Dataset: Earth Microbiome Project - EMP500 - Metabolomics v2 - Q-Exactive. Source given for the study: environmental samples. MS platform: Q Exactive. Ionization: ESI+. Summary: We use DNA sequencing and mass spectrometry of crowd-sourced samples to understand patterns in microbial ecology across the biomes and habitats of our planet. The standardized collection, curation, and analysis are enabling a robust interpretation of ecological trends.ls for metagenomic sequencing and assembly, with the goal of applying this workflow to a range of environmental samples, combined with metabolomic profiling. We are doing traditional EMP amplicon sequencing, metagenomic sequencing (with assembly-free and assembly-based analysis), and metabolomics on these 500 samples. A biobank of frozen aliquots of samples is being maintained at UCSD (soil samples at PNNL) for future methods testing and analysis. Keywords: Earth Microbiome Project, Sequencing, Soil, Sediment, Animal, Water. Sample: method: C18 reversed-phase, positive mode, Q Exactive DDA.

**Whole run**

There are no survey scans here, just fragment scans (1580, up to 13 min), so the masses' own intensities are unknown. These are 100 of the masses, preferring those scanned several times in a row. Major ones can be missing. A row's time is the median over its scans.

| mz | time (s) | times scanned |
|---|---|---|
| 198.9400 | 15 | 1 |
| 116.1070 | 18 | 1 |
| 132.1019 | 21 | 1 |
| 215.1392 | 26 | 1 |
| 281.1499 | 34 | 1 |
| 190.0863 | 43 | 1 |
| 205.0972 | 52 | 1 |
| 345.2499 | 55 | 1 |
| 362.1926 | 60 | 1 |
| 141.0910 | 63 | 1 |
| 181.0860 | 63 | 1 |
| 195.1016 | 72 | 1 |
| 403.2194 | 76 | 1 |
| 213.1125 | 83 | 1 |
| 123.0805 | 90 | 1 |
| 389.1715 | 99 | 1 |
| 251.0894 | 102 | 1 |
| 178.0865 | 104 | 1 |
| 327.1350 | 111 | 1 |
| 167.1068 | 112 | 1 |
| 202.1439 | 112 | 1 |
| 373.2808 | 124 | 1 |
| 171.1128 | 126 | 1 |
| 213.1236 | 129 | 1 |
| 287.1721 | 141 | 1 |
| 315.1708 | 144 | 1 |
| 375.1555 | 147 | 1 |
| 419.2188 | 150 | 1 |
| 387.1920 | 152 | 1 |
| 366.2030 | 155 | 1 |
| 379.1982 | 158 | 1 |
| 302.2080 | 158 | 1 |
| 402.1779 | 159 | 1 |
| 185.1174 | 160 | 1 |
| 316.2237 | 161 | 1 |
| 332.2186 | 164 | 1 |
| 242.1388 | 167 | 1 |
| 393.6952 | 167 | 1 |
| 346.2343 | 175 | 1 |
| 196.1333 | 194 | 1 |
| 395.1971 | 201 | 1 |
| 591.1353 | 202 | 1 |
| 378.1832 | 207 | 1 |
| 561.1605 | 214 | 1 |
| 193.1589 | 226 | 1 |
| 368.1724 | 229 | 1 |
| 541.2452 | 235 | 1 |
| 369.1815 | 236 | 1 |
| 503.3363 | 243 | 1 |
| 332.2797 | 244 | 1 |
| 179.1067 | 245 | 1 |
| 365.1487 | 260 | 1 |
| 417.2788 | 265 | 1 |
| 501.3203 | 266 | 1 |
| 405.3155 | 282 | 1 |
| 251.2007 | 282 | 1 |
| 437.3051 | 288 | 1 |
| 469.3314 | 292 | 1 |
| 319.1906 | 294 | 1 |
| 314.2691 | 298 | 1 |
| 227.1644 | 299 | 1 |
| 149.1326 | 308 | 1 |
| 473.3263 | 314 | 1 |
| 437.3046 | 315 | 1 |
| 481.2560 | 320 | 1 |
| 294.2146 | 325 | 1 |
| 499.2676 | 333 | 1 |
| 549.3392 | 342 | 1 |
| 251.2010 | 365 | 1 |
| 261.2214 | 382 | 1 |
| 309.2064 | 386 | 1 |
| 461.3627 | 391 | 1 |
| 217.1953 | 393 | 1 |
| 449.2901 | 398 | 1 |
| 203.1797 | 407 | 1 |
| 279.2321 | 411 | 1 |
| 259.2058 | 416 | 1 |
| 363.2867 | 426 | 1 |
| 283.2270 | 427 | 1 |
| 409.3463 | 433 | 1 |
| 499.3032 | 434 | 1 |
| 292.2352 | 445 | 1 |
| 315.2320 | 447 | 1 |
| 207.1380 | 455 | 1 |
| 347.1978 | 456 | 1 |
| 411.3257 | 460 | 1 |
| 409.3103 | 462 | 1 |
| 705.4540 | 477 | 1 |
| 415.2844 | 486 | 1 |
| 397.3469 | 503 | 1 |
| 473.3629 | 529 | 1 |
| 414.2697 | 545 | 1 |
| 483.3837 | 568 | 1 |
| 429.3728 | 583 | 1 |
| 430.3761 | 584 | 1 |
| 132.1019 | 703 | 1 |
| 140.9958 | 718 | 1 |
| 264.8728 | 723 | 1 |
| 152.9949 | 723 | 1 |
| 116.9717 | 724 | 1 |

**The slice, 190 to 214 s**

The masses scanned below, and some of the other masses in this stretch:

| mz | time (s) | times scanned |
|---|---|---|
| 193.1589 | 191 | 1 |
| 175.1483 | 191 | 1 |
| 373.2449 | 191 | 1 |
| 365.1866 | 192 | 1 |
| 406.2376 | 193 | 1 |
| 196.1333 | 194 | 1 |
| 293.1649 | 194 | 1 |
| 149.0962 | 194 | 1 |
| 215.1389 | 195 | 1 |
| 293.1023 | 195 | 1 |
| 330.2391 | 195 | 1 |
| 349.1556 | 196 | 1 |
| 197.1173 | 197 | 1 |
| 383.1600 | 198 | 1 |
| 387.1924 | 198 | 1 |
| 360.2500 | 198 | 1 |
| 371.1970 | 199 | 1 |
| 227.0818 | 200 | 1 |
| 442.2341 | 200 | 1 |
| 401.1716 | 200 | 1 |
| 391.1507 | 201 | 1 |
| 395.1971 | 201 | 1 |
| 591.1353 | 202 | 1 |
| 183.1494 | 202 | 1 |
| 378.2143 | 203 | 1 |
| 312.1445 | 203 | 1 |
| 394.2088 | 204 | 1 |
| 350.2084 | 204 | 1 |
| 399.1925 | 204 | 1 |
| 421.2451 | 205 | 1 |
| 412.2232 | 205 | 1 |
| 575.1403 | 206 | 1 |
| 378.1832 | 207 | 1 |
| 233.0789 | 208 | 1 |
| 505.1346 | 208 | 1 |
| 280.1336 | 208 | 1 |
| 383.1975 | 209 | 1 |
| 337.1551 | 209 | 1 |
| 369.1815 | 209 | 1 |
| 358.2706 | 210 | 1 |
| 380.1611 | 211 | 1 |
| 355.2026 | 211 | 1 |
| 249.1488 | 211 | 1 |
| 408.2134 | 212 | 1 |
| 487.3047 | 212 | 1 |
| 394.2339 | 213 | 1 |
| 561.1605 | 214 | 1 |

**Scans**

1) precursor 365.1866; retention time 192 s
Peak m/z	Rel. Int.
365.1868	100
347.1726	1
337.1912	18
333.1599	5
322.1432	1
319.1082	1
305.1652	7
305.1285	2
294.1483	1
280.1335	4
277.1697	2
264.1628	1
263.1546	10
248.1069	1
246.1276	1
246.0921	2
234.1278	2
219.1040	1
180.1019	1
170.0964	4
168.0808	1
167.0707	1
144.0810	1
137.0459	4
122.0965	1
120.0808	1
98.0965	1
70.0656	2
Best ion formula, uncertain: C22H25N2O3+.
Possible structures (probability): CC=C1C[N+]2(C)CCC34C(=Nc5ccccc53)C2CC1C4(C=O)C(=O)OC as [M]+ (in silico) 0.17; CC=CC12CCN3CCC4(C(=Nc5ccccc54)C3C1)C2(C=O)C(=O)OC as [M+H]+ 0.04; not listed 0.79
Fragment ions: 365.1868 = C22H25N2O3+ precursor; 337.1912 = C21H25N2O2+ loss of CO; 333.1599 = C21H21N2O2+ loss of CH4O; 322.1432 = C20H20NO3+ loss of C2H5N; 305.1652 = C20H21N2O+ loss of C2H4O2; 305.1285 = C19H17N2O2+ loss of C3H8O; 294.1483 = C19H20NO2+ loss of C3H5NO; 280.1335 = C18H18NO2+ loss of C4H7NO; 277.1697 = C19H21N2+ loss of C3H4O3; 263.1546 = C18H19N2+; 248.1069 = C17H14NO+; 246.1276 = C18H16N+; 246.0921 = C17H12NO+; 234.1278 = C17H16N+; 180.1019 = C10H14NO2+; 170.0964 = C12H12N+; 168.0808 = C12H10N+; 167.0707 = C9H11O3+; 144.0810 = C10H10N+; 122.0965 = C8H12N+; 120.0808 = C8H10N+; 98.0965 = C6H12N+; 70.0656 = C4H8N+

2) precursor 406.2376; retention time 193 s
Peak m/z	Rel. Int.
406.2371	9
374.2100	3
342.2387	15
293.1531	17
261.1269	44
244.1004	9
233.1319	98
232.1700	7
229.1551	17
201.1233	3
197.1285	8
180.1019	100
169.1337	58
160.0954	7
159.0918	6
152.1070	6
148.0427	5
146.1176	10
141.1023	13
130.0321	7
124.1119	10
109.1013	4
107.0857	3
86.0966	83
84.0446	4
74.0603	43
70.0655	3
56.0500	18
C18H36N3O5S+; most likely C18H35N3O5S as [M+H]+. No structure assigned. Class: Polypeptides.
Fragment ions: 406.2371 = C18H36N3O5S+ precursor; 342.2387 = C17H32N3O4+ loss of CH4OS; 293.1531 = C12H25N2O4S+; 261.1269 = C11H21N2O3S+; 244.1004 = C11H18NO3S+; 233.1319 = C10H21N2O2S+; 232.1700 = C15H22NO+; 229.1551 = C11H21N2O3+; 197.1285 = C10H17N2O2+; 180.1019 = C10H14NO2+; 169.1337 = C9H17N2O+; 159.0918 = C10H11N2+; 152.1070 = C9H14NO+; 148.0427 = C5H10NO2S+; 146.1176 = C7H16NO2+; 141.1023 = C7H13N2O+; 130.0321 = C5H8NOS+; 124.1119 = C8H14N+; 86.0966 = C5H12N+; 74.0603 = C3H8NO+; 56.0500 = C3H6N+

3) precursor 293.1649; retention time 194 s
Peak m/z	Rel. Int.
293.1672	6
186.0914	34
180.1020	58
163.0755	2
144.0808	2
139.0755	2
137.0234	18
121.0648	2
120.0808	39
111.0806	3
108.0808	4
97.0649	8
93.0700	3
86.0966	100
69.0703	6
Composition C19H21N2O+; not identified further.
Fragment ions: 293.1672 = C19H21N2O+ precursor; 186.0914 = C12H12NO+; 120.0808 = C8H10N+; 108.0808 = C7H10N+; 97.0649 = C6H9O+; 86.0966 = C5H12N+; 69.0703 = C5H9+

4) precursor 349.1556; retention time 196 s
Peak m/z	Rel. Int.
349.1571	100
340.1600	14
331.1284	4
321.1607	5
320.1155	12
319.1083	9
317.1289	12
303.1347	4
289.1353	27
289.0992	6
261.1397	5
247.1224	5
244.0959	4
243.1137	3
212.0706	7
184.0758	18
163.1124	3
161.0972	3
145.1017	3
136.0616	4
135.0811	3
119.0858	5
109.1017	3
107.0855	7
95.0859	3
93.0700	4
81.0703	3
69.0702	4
Neutral losses: CO to 321.1607, CH4O to 317.1289, C2H4O2 to 289.1353. Fragments with one fitting formula: 163.1124 C11H15O+, 145.1017 C11H13+, 136.0616 C5H6N5+, 119.0858 C9H11+, 109.1017 C8H13+, 107.0855 C8H11+, 95.0859 C7H11+, 93.0700 C7H9+, 81.0703 C6H9+, 69.0702 C5H9+.

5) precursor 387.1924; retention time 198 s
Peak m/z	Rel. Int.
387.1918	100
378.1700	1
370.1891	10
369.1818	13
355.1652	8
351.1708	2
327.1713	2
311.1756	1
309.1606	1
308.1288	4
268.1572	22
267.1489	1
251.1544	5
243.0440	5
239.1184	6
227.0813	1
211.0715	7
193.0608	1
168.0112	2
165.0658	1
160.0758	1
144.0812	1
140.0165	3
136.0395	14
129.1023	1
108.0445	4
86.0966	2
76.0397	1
C21H27N2O5+; most likely C21H26N2O5 as [M+H]+. No structure assigned.
Fragment ions: 387.1918 = C21H27N2O5+ precursor; 370.1891 = C21H26N2O4+•; 369.1818 = C21H25N2O4+ loss of H2O; 355.1652 = C20H23N2O4+ loss of CH4O; 351.1708 = C21H23N2O3+ loss of 2 H2O; 327.1713 = C19H23N2O3+ loss of C2H4O2; 311.1756 = C19H23N2O2+ loss of C2H4O3; 309.1606 = C19H21N2O2+ loss of C2H6O3; 308.1288 = C19H18NO3+; 268.1572 = C17H20N2O+•; 267.1489 = C17H19N2O+; 251.1544 = C17H19N2+; 239.1184 = C15H15N2O+; 227.0813 = C13H11N2O2+; 211.0715 = C9H11N2O4+; 193.0608 = C9H9N2O3+; 165.0658 = C8H9N2O2+; 160.0758 = C10H10NO+; 144.0812 = C10H10N+; 136.0395 = C7H6NO2+; 129.1023 = C6H13N2O+; 108.0445 = C6H6NO+; 86.0966 = C5H12N+; 76.0397 = C2H6NO2+

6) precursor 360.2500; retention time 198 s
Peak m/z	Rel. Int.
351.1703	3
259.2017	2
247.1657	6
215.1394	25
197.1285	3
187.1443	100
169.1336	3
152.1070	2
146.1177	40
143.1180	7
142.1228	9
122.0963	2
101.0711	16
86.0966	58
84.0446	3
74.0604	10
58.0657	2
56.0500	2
C17H34N3O5+; most likely C17H33N3O5 as [M+H]+. No structure assigned. Class: Polypeptides.
Fragment ions: 247.1657 = C11H23N2O4+; 215.1394 = C10H19N2O3+; 187.1443 = C9H19N2O2+; 146.1177 = C7H16NO2+; 143.1180 = C7H15N2O+; 142.1228 = C8H16NO+; 101.0711 = C4H9N2O+; 86.0966 = C5H12N+; 74.0604 = C3H8NO+

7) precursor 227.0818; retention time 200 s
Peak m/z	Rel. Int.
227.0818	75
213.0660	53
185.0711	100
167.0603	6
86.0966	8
Composition C13H11N2O2+; not identified further.
Fragment ions: 227.0818 = C13H11N2O2+ precursor; 213.0660 = C12H9N2O2+ loss of CH2; 185.0711 = C11H9N2O+ loss of C2H2O; 167.0603 = C11H7N2+ loss of C2H4O2

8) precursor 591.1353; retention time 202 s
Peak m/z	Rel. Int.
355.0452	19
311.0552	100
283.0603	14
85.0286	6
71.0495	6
Level 4: C27H26O15 | [M+H]+.
Fragment ions: 355.0452 = C18H11O8+; 311.0552 = C17H11O6+; 283.0603 = C16H11O5+; 85.0286 = C4H5O2+; 71.0495 = C4H7O+

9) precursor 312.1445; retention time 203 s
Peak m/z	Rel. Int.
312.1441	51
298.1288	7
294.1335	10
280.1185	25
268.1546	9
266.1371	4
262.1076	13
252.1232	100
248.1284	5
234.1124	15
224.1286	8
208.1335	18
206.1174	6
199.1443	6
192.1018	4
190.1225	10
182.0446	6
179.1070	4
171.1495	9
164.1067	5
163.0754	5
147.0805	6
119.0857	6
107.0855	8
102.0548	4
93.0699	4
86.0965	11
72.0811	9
C15H22NO6+; most likely C15H21NO6 as [M+H]+. No structure assigned.
Possible structures for C15H21NO6 [M+H]+ (probability): Domoic acid, CC(=CC=CC(C)C(=O)O)C1CNC(C(=O)O)C1CC(=O)O 0.17; COC(=O)CCC(O)=C1C(=O)CC(C)(C)CC1=NCC(=O)O 0.10; not listed 0.73
Fragment ions: 312.1441 = C15H22NO6+ precursor; 298.1288 = C14H20NO6+ loss of CH2; 294.1335 = C15H20NO5+ loss of H2O; 280.1185 = C14H18NO5+ loss of CH4O; 268.1546 = C14H22NO4+ loss of CO2; 262.1076 = C14H16NO4+; 252.1232 = C13H18NO4+ loss of C2H4O2; 248.1284 = C14H18NO3+ loss of CH2O2 + H2O; 234.1124 = C13H16NO3+ loss of C2H6O3; 224.1286 = C12H18NO3+ loss of C3H4O3; 208.1335 = C12H18NO2+; 206.1174 = C12H16NO2+; 190.1225 = C12H16NO+; 182.0446 = C8H8NO4+; 179.1070 = C11H15O2+; 164.1067 = C10H14NO+; 163.0754 = C10H11O2+; 147.0805 = C10H11O+; 119.0857 = C9H11+; 107.0855 = C8H11+; 86.0965 = C5H12N+; 72.0811 = C4H10N+

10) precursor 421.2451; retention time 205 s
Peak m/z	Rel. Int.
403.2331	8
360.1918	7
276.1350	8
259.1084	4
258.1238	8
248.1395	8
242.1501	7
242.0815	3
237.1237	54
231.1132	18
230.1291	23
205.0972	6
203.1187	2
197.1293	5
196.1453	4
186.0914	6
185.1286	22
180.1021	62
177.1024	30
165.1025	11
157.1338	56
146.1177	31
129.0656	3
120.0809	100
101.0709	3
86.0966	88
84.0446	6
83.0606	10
C21H33N4O5+; most likely C21H32N4O5 as [M+H]+. No structure assigned.
Possible structures for C21H32N4O5 [M+H]+ (probability): COC(=O)C(CC(C)C)NC(=O)C(Cc1ccccc1)NC(=O)C(N)CCC(N)=O (in silico) 0.12; CCC(C)C(NC(=O)C(Cc1ccccc1)NC(=O)C(N)CCC(N)=O)C(=O)OC (in silico) 0.05; not listed 0.83
Fragment ions: 403.2331 = C21H31N4O4+ loss of H2O; 360.1918 = C19H26N3O4+ loss of C2H7NO; 276.1350 = C14H18N3O3+; 258.1238 = C14H16N3O2+; 248.1395 = C13H18N3O2+; 242.1501 = C11H20N3O3+; 237.1237 = C12H17N2O3+; 231.1132 = C13H15N2O2+; 230.1291 = C13H16N3O+; 205.0972 = C11H13N2O2+; 197.1293 = C10H17N2O2+; 186.0914 = C12H12NO+; 185.1286 = C9H17N2O2+; 180.1021 = C10H14NO2+; 177.1024 = C10H13N2O+; 165.1025 = C9H13N2O+; 157.1338 = C8H17N2O+; 146.1177 = C7H16NO2+; 120.0809 = C8H10N+; 86.0966 = C5H12N+; 84.0446 = C4H6NO+; 83.0606 = C4H7N2+

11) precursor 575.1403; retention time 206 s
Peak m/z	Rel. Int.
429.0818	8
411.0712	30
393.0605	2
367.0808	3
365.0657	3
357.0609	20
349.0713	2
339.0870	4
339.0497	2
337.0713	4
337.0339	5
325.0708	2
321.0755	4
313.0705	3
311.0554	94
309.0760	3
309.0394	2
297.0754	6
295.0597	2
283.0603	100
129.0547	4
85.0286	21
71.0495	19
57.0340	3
C27H27O14+; most likely C27H26O14 as [M+H]+. No structure assigned.
Fragment ions: 429.0818 = C21H17O10+; 411.0712 = C21H15O9+; 357.0609 = C18H13O8+; 339.0870 = C19H15O6+; 337.0713 = C19H13O6+; 311.0554 = C17H11O6+; 297.0754 = C17H13O5+; 283.0603 = C16H11O5+; 85.0286 = C4H5O2+; 71.0495 = C4H7O+

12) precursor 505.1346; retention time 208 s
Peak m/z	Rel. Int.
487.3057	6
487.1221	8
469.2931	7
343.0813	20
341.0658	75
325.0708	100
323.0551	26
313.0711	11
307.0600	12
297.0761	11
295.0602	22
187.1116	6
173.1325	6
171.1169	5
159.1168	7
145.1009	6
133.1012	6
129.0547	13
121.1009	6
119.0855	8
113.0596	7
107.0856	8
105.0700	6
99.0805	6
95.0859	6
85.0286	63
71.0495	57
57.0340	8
Composition C24H25O12+; not identified further.
Fragment ions: 343.0813 = C18H15O7+; 341.0658 = C18H13O7+; 325.0708 = C18H13O6+; 323.0551 = C18H11O6+; 313.0711 = C17H13O6+; 307.0600 = C18H11O5+; 297.0761 = C17H13O5+; 295.0602 = C17H11O5+; 187.1116 = C13H15O+; 173.1325 = C13H17+; 171.1169 = C13H15+; 159.1168 = C12H15+; 145.1009 = C11H13+; 129.0547 = C6H9O3+; 119.0855 = C9H11+; 113.0596 = C6H9O2+; 107.0856 = C8H11+; 105.0700 = C8H9+; 99.0805 = C6H11O+; 95.0859 = C7H11+; 85.0286 = C4H5O2+; 71.0495 = C4H7O+; 57.0340 = C3H5O+

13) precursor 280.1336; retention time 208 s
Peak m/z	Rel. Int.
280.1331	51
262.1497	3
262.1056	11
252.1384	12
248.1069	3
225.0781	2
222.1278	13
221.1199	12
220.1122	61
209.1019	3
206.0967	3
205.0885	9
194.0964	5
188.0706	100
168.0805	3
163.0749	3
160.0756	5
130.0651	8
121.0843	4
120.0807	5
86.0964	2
Best ion formula, uncertain: C18H18NO2+.
Fragment ions: 280.1331 = C18H18NO2+ precursor; 252.1384 = C17H18NO+ loss of CO; 222.1278 = C16H16N+ loss of C2H2O2; 221.1199 = C16H15N+•; 220.1122 = C16H14N+ loss of C2H4O2; 194.0964 = C14H12N+ loss of C4H6O2; 188.0706 = C11H10NO2+ loss of C7H8; 160.0756 = C10H10NO+; 130.0651 = C9H8N+; 120.0807 = C8H10N+

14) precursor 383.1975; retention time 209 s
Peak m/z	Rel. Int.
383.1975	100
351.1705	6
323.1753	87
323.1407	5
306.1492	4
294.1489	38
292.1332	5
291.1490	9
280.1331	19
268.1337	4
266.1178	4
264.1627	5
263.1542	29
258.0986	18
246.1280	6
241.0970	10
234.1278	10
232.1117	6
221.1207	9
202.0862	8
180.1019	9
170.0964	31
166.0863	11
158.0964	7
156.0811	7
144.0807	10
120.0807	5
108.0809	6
C22H27N2O4+; most likely C22H26N2O4 as [M+H]+. No structure assigned.
Fragment ions: 383.1975 = C22H27N2O4+ precursor; 351.1705 = C21H23N2O3+ loss of CH4O; 323.1753 = C20H23N2O2+ loss of C2H4O2; 306.1492 = C20H20NO2+ loss of C2H7NO2; 294.1489 = C19H20NO2+ loss of C3H7NO2; 292.1332 = C19H18NO2+ loss of C3H9NO2; 291.1490 = C19H19N2O+ loss of C3H8O3; 280.1331 = C18H18NO2+; 268.1337 = C17H18NO2+; 266.1178 = C17H16NO2+; 263.1542 = C18H19N2+; 246.1280 = C18H16N+; 241.0970 = C14H13N2O2+; 234.1278 = C17H16N+; 232.1117 = C17H14N+; 202.0862 = C12H12NO2+; 180.1019 = C10H14NO2+; 170.0964 = C12H12N+; 166.0863 = C9H12NO2+; 158.0964 = C11H12N+; 156.0811 = C11H10N+; 144.0807 = C10H10N+; 120.0807 = C8H10N+; 108.0809 = C7H10N+

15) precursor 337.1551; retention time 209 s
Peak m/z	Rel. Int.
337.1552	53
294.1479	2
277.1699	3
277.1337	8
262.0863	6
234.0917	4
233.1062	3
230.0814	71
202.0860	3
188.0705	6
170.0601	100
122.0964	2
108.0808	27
Level 3: related to the [M+H-H2O]+ ion of Mitraphylline, COC(=O)C1=COC(C)C2CN3CCC4(C(=O)Nc5ccccc54)C3CC12, with -CH2 (-14.0157 Da). Ion formula C20H21N2O3+. The scaffold is a hypothesis.
Fragment ions: 337.1552 = C20H21N2O3+ precursor; 277.1337 = C18H17N2O+ loss of C2H4O2; 230.0814 = C13H12NO3+; 202.0860 = C12H12NO2+; 188.0705 = C11H10NO2+; 170.0601 = C11H8NO+; 122.0964 = C8H12N+; 108.0808 = C7H10N+

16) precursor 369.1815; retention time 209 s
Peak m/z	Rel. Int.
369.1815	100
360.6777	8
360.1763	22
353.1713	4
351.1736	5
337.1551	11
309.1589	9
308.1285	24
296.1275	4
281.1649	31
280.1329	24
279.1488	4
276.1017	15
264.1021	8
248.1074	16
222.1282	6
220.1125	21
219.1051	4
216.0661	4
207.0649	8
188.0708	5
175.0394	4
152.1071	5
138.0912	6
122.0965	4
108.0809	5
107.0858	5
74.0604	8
C21H25N2O4+; most likely C21H24N2O4 as [M+H]+. No structure assigned.
Possible structures for C21H24N2O4 [M+H]+ (probability): CC=C1CN(CCO)C2CC1C(C(=O)OC)n1c2c(C=O)c2ccccc21 (in silico) 0.11; not listed 0.89
Fragment ions: 369.1815 = C21H25N2O4+ precursor; 337.1551 = C20H21N2O3+ loss of CH4O; 308.1285 = C19H18NO3+ loss of C2H7NO; 296.1275 = C18H18NO3+ loss of C3H7NO; 281.1649 = C18H21N2O+ loss of C3H4O3; 280.1329 = C18H18NO2+ loss of C3H7NO2; 279.1488 = C18H19N2O+ loss of C3H6O3; 276.1017 = C18H14NO2+; 264.1021 = C17H14NO2+; 248.1074 = C17H14NO+; 222.1282 = C16H16N+; 220.1125 = C16H14N+; 219.1051 = C16H13N+•; 216.0661 = C12H10NO3+; 207.0649 = C11H11O4+; 188.0708 = C11H10NO2+; 175.0394 = C10H7O3+; 152.1071 = C9H14NO+; 138.0912 = C8H12NO+; 122.0965 = C8H12N+; 108.0809 = C7H10N+; 107.0858 = C8H11+; 74.0604 = C3H8NO+

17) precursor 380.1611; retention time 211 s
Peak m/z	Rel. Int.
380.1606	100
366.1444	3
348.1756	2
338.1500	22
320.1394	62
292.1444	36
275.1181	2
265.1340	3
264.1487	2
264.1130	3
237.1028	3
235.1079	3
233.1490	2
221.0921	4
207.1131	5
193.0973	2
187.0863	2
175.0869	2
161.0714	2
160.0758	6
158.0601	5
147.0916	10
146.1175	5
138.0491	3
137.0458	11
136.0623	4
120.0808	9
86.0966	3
C21H22N3O4+; most likely C21H21N3O4 as [M+H]+. No structure assigned.
Fragment ions: 380.1606 = C21H22N3O4+ precursor; 366.1444 = C20H20N3O4+ loss of CH2; 338.1500 = C19H20N3O3+ loss of C2H2O; 320.1394 = C19H18N3O2+ loss of C2H4O2; 292.1444 = C18H18N3O+ loss of C3H4O3; 265.1340 = C17H17N2O+; 264.1130 = C16H14N3O+; 237.1028 = C15H13N2O+; 235.1079 = C12H15N2O3+; 221.0921 = C11H13N2O3+; 207.1131 = C11H15N2O2+; 160.0758 = C10H10NO+; 158.0601 = C10H8NO+; 147.0916 = C9H11N2+; 120.0808 = C8H10N+; 86.0966 = C5H12N+

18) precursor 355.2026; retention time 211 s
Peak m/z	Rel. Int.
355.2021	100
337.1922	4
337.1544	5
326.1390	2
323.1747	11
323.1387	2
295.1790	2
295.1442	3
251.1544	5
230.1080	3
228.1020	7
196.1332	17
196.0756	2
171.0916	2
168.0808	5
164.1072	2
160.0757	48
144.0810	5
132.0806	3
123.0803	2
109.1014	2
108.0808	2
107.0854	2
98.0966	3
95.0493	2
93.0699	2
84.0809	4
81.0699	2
Tentative formulas, best first: C21H27N2O3+, score 0.78. If right, neutral C21H26N2O3, [M+H]+. Under C21H27N2O3+: peaks explained: 337.1922 C21H25N2O2+, 323.1747 C20H23N2O2+, 295.1442 C18H19N2O2+, 251.1544 C17H19N2+, 228.1020 C14H14NO2+, 196.1332 C11H18NO2+, 196.0756 C13H10NO+, 168.0808 C12H10N+, 164.1072 C10H14NO+, 160.0757 C10H10NO+, 144.0810 C10H10N+, 132.0806 C9H10N+, 123.0803 C8H11O+, 109.1014 C8H13+, 108.0808 C7H10N+, 107.0854 C8H11+, 98.0966 C6H12N+, 95.0493 C6H7O+, 93.0699 C7H9+, 84.0809 C5H10N+, 81.0699 C6H9+.

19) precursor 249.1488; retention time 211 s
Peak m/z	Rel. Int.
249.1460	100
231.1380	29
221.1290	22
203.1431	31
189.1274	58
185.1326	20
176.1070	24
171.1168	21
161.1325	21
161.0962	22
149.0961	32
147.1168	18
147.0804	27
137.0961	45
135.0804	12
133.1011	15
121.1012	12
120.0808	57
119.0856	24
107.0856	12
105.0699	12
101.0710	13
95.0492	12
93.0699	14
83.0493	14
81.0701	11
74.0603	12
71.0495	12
Neutral losses: H2O to 231.1380, CH2O2 to 203.1431, C2H4O2 to 189.1274, CH2O2 + H2O to 185.1326. Fragments with one fitting formula: 171.1168 C13H15+, 161.1325 C12H17+, 149.0961 C10H13O+, 137.0961 C9H13O+, 135.0804 C9H11O+, 119.0856 C9H11+, 107.0856 C8H11+, 105.0699 C8H9+, 101.0710 C4H9N2O+, 95.0492 C6H7O+, 93.0699 C7H9+, 83.0493 C5H7O+, 81.0701 C6H9+, 74.0603 C3H8NO+, 71.0495 C4H7O+.

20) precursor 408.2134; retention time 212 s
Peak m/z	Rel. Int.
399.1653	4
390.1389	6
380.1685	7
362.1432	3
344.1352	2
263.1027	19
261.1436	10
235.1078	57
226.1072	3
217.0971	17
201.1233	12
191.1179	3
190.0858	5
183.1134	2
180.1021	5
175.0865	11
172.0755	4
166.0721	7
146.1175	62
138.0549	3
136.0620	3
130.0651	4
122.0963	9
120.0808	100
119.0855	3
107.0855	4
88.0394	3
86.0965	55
C20H30N3O6+; most likely C20H29N3O6 as [M+H]+. No structure assigned. Class: Polypeptides.
Fragment ions: 263.1027 = C13H15N2O4+; 235.1078 = C12H15N2O3+; 217.0971 = C12H13N2O2+; 201.1233 = C9H17N2O3+; 190.0858 = C11H12NO2+; 180.1021 = C10H14NO2+; 175.0865 = C10H11N2O+; 146.1175 = C7H16NO2+; 122.0963 = C8H12N+; 120.0808 = C8H10N+; 107.0855 = C8H11+; 86.0965 = C5H12N+

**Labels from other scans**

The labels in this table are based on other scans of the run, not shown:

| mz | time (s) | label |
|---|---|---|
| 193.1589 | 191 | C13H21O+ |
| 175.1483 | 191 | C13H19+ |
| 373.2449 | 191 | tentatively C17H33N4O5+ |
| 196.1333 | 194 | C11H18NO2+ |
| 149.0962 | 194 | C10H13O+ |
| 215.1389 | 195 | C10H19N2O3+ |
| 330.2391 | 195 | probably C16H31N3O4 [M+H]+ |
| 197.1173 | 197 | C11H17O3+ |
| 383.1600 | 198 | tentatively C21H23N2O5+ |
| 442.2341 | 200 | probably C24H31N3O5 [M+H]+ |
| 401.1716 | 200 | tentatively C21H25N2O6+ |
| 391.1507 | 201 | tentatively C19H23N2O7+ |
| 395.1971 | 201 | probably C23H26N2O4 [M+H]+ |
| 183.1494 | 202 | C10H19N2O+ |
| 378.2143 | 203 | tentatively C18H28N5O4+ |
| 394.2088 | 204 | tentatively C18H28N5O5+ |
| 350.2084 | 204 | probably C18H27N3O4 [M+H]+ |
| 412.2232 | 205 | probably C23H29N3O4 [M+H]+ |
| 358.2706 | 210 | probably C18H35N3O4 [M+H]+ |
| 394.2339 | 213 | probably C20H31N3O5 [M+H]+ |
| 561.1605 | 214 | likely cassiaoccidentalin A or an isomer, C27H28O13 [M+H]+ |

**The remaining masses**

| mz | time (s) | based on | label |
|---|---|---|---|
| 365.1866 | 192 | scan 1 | tentatively C22H25N2O3+ |
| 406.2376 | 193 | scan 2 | probably C18H35N3O5S [M+H]+ |
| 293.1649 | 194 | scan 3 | C19H21N2O+ |
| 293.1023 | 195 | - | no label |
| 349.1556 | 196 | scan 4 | no label |
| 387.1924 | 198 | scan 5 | probably C21H26N2O5 [M+H]+ |
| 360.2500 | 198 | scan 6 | probably C17H33N3O5 [M+H]+ |
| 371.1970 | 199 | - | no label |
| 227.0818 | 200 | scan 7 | C13H11N2O2+ |
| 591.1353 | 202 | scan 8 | probably C27H26O15 [M+H]+ |
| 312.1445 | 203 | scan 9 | probably C15H21NO6 [M+H]+ |
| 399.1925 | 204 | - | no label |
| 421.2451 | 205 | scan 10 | probably C21H32N4O5 [M+H]+ |
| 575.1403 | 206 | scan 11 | probably C27H26O14 [M+H]+ |
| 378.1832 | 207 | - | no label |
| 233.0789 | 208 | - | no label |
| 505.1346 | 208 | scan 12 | C24H25O12+ |
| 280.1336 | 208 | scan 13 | tentatively C18H18NO2+ |
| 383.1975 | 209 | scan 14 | probably C22H26N2O4 [M+H]+ |
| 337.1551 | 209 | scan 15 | C20H21N2O3+ |
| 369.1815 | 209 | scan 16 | probably C21H24N2O4 [M+H]+ |
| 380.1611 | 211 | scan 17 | probably C21H21N3O4 [M+H]+ |
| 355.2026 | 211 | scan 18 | no label |
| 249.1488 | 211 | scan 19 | no label |
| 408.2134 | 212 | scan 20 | probably C20H29N3O6 [M+H]+ |
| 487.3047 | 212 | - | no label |